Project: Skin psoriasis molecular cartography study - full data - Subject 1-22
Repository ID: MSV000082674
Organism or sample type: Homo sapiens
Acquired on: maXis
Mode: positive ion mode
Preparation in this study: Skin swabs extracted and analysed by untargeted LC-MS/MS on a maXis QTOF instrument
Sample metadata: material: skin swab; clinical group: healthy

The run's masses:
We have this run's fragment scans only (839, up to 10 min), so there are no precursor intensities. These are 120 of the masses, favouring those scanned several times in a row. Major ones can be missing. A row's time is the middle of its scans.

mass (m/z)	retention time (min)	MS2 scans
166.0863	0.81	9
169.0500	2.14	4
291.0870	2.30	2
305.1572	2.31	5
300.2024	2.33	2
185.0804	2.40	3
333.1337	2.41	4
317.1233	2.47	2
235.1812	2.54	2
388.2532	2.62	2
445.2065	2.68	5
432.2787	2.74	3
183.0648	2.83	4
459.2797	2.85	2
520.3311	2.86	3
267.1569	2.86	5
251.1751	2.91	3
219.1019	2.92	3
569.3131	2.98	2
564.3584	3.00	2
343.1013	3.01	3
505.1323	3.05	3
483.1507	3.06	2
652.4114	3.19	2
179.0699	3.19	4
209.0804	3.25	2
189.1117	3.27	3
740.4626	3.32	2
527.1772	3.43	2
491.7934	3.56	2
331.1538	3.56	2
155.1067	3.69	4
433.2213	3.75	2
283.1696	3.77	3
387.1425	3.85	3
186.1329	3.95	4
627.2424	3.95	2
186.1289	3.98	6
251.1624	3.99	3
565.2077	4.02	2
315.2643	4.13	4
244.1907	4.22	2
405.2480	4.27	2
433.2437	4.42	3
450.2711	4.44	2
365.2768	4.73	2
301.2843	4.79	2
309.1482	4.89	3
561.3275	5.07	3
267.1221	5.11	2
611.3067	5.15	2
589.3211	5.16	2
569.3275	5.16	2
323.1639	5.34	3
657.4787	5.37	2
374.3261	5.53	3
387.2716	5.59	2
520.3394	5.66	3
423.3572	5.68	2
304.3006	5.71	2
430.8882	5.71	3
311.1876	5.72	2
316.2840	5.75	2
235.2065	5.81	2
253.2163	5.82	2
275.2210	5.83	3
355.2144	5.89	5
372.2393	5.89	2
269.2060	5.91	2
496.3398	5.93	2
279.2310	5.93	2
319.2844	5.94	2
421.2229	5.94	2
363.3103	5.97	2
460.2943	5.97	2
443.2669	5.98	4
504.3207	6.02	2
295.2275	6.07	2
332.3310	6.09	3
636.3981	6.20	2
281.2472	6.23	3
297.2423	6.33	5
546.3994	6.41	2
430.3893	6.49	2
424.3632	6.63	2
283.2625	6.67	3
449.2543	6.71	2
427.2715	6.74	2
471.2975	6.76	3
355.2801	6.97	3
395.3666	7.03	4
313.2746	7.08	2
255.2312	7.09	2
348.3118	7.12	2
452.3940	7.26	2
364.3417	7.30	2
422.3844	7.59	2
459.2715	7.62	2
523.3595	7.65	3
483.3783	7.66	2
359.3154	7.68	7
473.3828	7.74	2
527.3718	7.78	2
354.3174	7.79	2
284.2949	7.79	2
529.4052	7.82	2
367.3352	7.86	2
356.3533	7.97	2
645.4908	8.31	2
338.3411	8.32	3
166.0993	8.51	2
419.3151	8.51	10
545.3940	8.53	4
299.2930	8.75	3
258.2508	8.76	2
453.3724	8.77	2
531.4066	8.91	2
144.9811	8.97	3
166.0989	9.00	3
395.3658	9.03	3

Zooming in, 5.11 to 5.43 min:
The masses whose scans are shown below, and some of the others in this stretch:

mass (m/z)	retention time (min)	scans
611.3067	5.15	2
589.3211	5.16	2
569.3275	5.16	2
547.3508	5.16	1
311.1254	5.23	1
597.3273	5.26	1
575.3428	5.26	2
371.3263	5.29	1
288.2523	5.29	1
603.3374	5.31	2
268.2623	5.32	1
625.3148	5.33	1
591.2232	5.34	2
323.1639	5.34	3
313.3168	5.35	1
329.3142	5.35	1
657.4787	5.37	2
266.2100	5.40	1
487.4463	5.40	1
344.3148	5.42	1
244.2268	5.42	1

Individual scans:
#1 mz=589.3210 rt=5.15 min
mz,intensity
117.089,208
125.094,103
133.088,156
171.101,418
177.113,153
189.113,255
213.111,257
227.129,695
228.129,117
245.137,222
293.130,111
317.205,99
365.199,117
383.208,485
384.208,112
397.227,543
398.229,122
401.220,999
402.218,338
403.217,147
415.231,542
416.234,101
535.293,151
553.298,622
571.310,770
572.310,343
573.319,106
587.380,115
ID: Ion formula C29H49O12+; adduct and structure open. Confidence 0.99. Likely class: Glycerolipids.
Peaks:
- m/z 171.101 C9H15O3+
- m/z 177.113 C8H17O4+
- m/z 189.113 C9H17O4+
- m/z 213.111 C11H17O4+
- m/z 227.129 C12H19O4+
- m/z 245.137 C12H21O5+
- m/z 383.208 C20H31O7+
- m/z 403.217 C16H35O11+
- m/z 415.231 C21H35O8+
- m/z 535.293 C29H43O9+
- m/z 553.298 C29H45O10+
- m/z 571.310 C29H47O11+

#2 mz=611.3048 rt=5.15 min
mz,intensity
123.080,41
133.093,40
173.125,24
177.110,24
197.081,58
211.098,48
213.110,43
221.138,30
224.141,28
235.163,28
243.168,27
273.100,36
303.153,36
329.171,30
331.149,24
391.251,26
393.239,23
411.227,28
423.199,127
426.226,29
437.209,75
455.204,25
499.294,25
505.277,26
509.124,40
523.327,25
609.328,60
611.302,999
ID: Tentative composition C29H48NaO12+.
Peaks:
- m/z 123.080 C8H11O+
- m/z 197.081 C10H13O4+
- m/z 211.098 C11H15O4+
- m/z 213.110 C9H18NaO4+
- m/z 221.138 C10H21O5+
- m/z 224.141 C13H20O3+•
- m/z 329.171 C18H26NaO4+
- m/z 426.226 C22H34O8+•
- m/z 455.204 C26H31O7+
- m/z 611.302 precursor

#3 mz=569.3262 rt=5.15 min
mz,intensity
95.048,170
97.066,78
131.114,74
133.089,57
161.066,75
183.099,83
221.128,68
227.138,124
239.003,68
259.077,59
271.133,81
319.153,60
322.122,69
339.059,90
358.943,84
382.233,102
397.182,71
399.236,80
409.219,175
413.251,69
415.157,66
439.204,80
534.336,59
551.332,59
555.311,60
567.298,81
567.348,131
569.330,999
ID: C28H50NaO10+; most likely C28H50O10 as [M+Na]+. No structure assigned. Another ion of the same compound would help confirm this. Confidence 0.73.
Peaks:
- m/z 95.048 C6H7O+
- m/z 97.066 C6H9O+
- m/z 183.099 C8H16NaO3+
- m/z 239.003 C6H7O10+
- m/z 271.133 C17H19O3+
- m/z 319.153 C16H24NaO5+
- m/z 397.182 C18H30NaO8+
- m/z 409.219 C20H34NaO7+
- m/z 415.157 C17H28NaO10+
- m/z 555.311 C27H48NaO10+
- m/z 569.330 precursor

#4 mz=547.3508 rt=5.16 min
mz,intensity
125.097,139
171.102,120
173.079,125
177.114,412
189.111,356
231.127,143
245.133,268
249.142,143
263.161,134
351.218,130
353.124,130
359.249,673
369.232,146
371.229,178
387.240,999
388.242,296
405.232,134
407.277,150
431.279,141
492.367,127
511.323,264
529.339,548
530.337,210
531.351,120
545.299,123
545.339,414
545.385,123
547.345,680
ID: Tentative composition C28H51O10+. A better scan would help confirm this.

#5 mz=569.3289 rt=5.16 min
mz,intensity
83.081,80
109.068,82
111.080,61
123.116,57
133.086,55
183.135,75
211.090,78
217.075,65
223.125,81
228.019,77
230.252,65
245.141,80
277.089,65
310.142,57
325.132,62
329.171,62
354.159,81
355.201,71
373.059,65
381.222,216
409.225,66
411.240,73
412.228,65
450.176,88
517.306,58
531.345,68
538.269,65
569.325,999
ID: Tentative composition C28H50NaO10+. Another ion of the same compound would help confirm this.

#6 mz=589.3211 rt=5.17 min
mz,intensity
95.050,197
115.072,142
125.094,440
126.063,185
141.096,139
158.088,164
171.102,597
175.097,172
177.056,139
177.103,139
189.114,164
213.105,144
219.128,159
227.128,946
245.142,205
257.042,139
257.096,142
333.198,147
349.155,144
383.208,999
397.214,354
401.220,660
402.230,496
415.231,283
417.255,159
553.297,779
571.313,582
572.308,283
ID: Tentative composition C29H49O12+.
Peaks:
- m/z 171.102 C9H15O3+
- m/z 175.097 C8H15O4+
- m/z 227.128 C12H19O4+
- m/z 257.042 C14H9O5+
- m/z 257.096 C19H13O+
- m/z 383.208 C20H31O7+
- m/z 401.220 C20H33O8+
- m/z 415.231 C21H35O8+
- m/z 553.297 C29H45O10+
- m/z 571.313 C29H47O11+

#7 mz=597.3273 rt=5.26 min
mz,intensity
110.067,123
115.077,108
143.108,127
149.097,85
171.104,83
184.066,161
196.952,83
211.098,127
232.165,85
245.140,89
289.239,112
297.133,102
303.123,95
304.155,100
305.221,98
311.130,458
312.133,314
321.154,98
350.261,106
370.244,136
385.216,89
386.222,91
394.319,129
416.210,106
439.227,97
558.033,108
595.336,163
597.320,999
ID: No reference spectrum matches. No formula scored well. Small ions: 149.097 C10H13O+, 143.108 C8H15O2+.

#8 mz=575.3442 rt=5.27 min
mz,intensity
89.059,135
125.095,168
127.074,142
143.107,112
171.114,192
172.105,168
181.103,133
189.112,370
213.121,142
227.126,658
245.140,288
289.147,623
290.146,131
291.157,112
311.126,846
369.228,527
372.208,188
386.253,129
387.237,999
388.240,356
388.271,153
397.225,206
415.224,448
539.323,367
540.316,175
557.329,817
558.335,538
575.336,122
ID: Tentative composition C29H51O11+.
Peaks:
- m/z 89.059 C4H9O2+
- m/z 125.095 C8H13O+
- m/z 143.107 C8H15O2+
- m/z 189.112 C9H17O4+
- m/z 245.140 C12H21O5+
- m/z 291.157 C17H23O4+
- m/z 311.126 C19H19O4+
- m/z 369.228 C20H33O6+
- m/z 387.237 C20H35O7+
- m/z 539.323 C29H47O9+
- m/z 557.329 C29H49O10+
- m/z 575.336 precursor

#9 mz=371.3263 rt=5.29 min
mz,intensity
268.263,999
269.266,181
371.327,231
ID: Tentative composition C21H43N2O3+. Confidence 0.77.
Peaks:
- m/z 268.263 C17H34NO+
- m/z 371.327 precursor

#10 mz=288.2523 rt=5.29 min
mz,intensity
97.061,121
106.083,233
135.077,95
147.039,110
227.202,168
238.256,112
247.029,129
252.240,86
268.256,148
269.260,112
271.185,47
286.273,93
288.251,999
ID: Tentative composition C16H34NO3+.

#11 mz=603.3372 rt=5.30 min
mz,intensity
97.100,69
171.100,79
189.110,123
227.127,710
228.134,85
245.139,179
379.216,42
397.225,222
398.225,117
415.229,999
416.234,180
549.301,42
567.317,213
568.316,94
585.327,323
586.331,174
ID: Tentative composition C30H51O12+.
Peaks:
- m/z 227.127 C12H19O4+
- m/z 245.139 C12H21O5+
- m/z 415.229 C21H35O8+
- m/z 567.317 C30H47O10+
- m/z 585.327 C30H49O11+
- m/z 586.331 C30H50O11+•

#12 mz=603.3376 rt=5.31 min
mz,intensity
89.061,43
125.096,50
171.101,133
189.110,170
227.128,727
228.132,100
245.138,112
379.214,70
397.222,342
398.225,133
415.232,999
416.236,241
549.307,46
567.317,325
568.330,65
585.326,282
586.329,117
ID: Tentative composition C30H51O12+.
Peaks:
- m/z 89.061 C4H9O2+
- m/z 125.096 C8H13O+
- m/z 171.101 C9H15O3+
- m/z 189.110 C9H17O4+
- m/z 227.128 C12H19O4+
- m/z 245.138 C12H21O5+
- m/z 397.222 C21H33O7+
- m/z 415.232 C21H35O8+
- m/z 549.307 C30H45O9+
- m/z 567.317 C30H47O10+
- m/z 585.326 C30H49O11+

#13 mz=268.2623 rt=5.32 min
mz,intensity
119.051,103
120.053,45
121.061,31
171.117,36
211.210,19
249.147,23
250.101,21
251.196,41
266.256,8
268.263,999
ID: Tentative composition C17H34NO+. A better scan would help confirm this.

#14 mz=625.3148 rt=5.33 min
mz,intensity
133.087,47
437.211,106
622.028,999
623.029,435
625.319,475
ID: Tentative composition C30H50NaO12+. A better scan would help confirm this. Some main peaks are unassigned, so the spectrum may be mixed.

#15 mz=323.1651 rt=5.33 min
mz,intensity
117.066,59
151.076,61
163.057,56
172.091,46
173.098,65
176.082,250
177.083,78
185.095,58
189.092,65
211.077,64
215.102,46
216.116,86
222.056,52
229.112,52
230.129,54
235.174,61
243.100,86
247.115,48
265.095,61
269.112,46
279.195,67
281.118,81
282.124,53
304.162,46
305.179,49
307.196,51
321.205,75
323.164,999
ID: Tentative composition C21H23O3+. A better scan would help confirm this.

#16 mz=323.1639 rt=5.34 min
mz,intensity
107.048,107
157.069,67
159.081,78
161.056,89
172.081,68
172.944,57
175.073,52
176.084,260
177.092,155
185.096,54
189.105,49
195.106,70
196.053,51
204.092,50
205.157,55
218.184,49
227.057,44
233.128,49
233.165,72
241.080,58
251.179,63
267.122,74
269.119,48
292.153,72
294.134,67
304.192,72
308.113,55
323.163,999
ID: Tentative composition C21H23O3+.

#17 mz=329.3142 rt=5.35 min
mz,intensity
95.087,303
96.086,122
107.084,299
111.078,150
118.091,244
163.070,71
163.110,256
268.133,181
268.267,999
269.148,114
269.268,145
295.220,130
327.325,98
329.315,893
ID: Ion formula C19H41N2O2+; adduct and structure open. A better scan would help confirm this. Some main peaks are unassigned, so the spectrum may be mixed.

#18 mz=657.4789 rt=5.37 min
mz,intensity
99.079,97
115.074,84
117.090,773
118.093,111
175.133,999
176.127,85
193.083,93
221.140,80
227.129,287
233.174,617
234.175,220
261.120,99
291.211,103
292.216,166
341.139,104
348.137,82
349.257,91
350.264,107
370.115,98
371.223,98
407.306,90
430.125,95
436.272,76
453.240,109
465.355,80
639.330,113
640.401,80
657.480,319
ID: [M+H]+ of C33H68O12, probably PPG (11), CC(O)COC(C)COC(C)COC(C)COC(C)COC(C)COC(C)COC(C)COC(C)COC(C)COC(C)CO. Confidence 0.83. Likely class: Organooxygen compounds.
Chance of each structure for C33H68O12 [M+H]+:
- PPG (11), CC(O)COC(C)COC(C)COC(C)COC(C)COC(C)COC(C)COC(C)COC(C)COC(C)COC(C)CO (0.83)
- something else (0.17)
Peaks:
- m/z 175.133 C9H19O3+
- m/z 227.129 C12H19O4+
- m/z 233.174 C12H25O4+
- m/z 291.211 C22H27+
- m/z 349.257 C18H37O6+
- m/z 657.480 precursor

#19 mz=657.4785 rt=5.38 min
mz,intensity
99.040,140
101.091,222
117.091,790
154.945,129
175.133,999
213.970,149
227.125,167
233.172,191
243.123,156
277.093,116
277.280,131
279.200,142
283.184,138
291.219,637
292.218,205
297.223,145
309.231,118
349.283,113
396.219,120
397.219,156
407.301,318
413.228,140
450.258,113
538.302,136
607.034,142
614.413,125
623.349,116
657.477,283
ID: [M+H]+ of C33H68O12, probably PPG (11), CC(O)COC(C)COC(C)COC(C)COC(C)COC(C)COC(C)COC(C)COC(C)COC(C)COC(C)CO. Confidence 0.83. Likely class: Organooxygen compounds.
Chance of each structure for C33H68O12 [M+H]+:
- PPG (11), CC(O)COC(C)COC(C)COC(C)COC(C)COC(C)COC(C)COC(C)COC(C)COC(C)COC(C)CO (0.83)
- something else (0.17)
Peaks:
- m/z 117.091 C6H13O2+
- m/z 175.133 C9H19O3+
- m/z 243.123 C12H19O5+
- m/z 277.093 C11H17O8+
- m/z 291.219 C15H31O5+
- m/z 292.218 C22H28+•
- m/z 297.223 C21H29O+
- m/z 407.301 C21H43O7+
- m/z 657.477 precursor

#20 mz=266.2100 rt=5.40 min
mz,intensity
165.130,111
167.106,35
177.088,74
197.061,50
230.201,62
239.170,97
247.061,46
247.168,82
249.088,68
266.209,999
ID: Ion formula C14H29NNaO2+; adduct and structure open. Another ion of the same compound would help confirm this.

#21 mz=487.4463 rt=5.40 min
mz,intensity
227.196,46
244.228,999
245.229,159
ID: Tentatively N-lauroylethanolamine, CCCCCCCCCCCC(=O)NCCO or a related isomer (C14H29NO2, [2M+H]+). Another ion of the same compound would help confirm this. Confidence 0.53.
Peaks:
- m/z 244.228 C14H30NO2+

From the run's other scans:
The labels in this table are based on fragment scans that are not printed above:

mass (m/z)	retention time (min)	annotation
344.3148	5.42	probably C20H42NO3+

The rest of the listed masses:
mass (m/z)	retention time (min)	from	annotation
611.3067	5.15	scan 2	tentatively C29H48NaO12+
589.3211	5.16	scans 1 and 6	C29H49O12+
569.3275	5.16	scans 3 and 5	probably C28H50O10 [M+Na]+
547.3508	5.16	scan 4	tentatively C28H51O10+
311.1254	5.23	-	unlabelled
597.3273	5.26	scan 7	unlabelled
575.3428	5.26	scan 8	tentatively C29H51O11+
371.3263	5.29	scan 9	tentatively C21H43N2O3+
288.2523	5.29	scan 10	tentatively C16H34NO3+
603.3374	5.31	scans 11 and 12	tentatively C30H51O12+
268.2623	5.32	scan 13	tentatively C17H34NO+
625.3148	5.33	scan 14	tentatively C30H50NaO12+ (the spectrum may be mixed)
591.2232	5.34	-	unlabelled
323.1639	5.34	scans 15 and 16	tentatively C21H23O3+
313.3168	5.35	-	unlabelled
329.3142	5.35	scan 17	probably C19H41N2O2+ (the spectrum may be mixed)
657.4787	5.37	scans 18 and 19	likely PPG (11), C33H68O12 [M+H]+, usually a lab contaminant
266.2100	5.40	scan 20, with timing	probably [M+Na]+ of the molecule that gives 487.4463 (tentatively N-lauroylethanolamine or an isomer)
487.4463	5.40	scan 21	tentatively N-lauroylethanolamine or an isomer, C14H29NO2 [2M+H]+
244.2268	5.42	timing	probably [M+H]+ of the molecule that gives 487.4463 (tentatively N-lauroylethanolamine or an isomer)

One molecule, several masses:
- At 5.40 min, 3 masses probably come from one molecule, tentatively N-lauroylethanolamine or an isomer (C14H29NO2): 487.4463 [2M+H]+, 244.2268 [M+H]+ and 266.2100 [M+Na]+.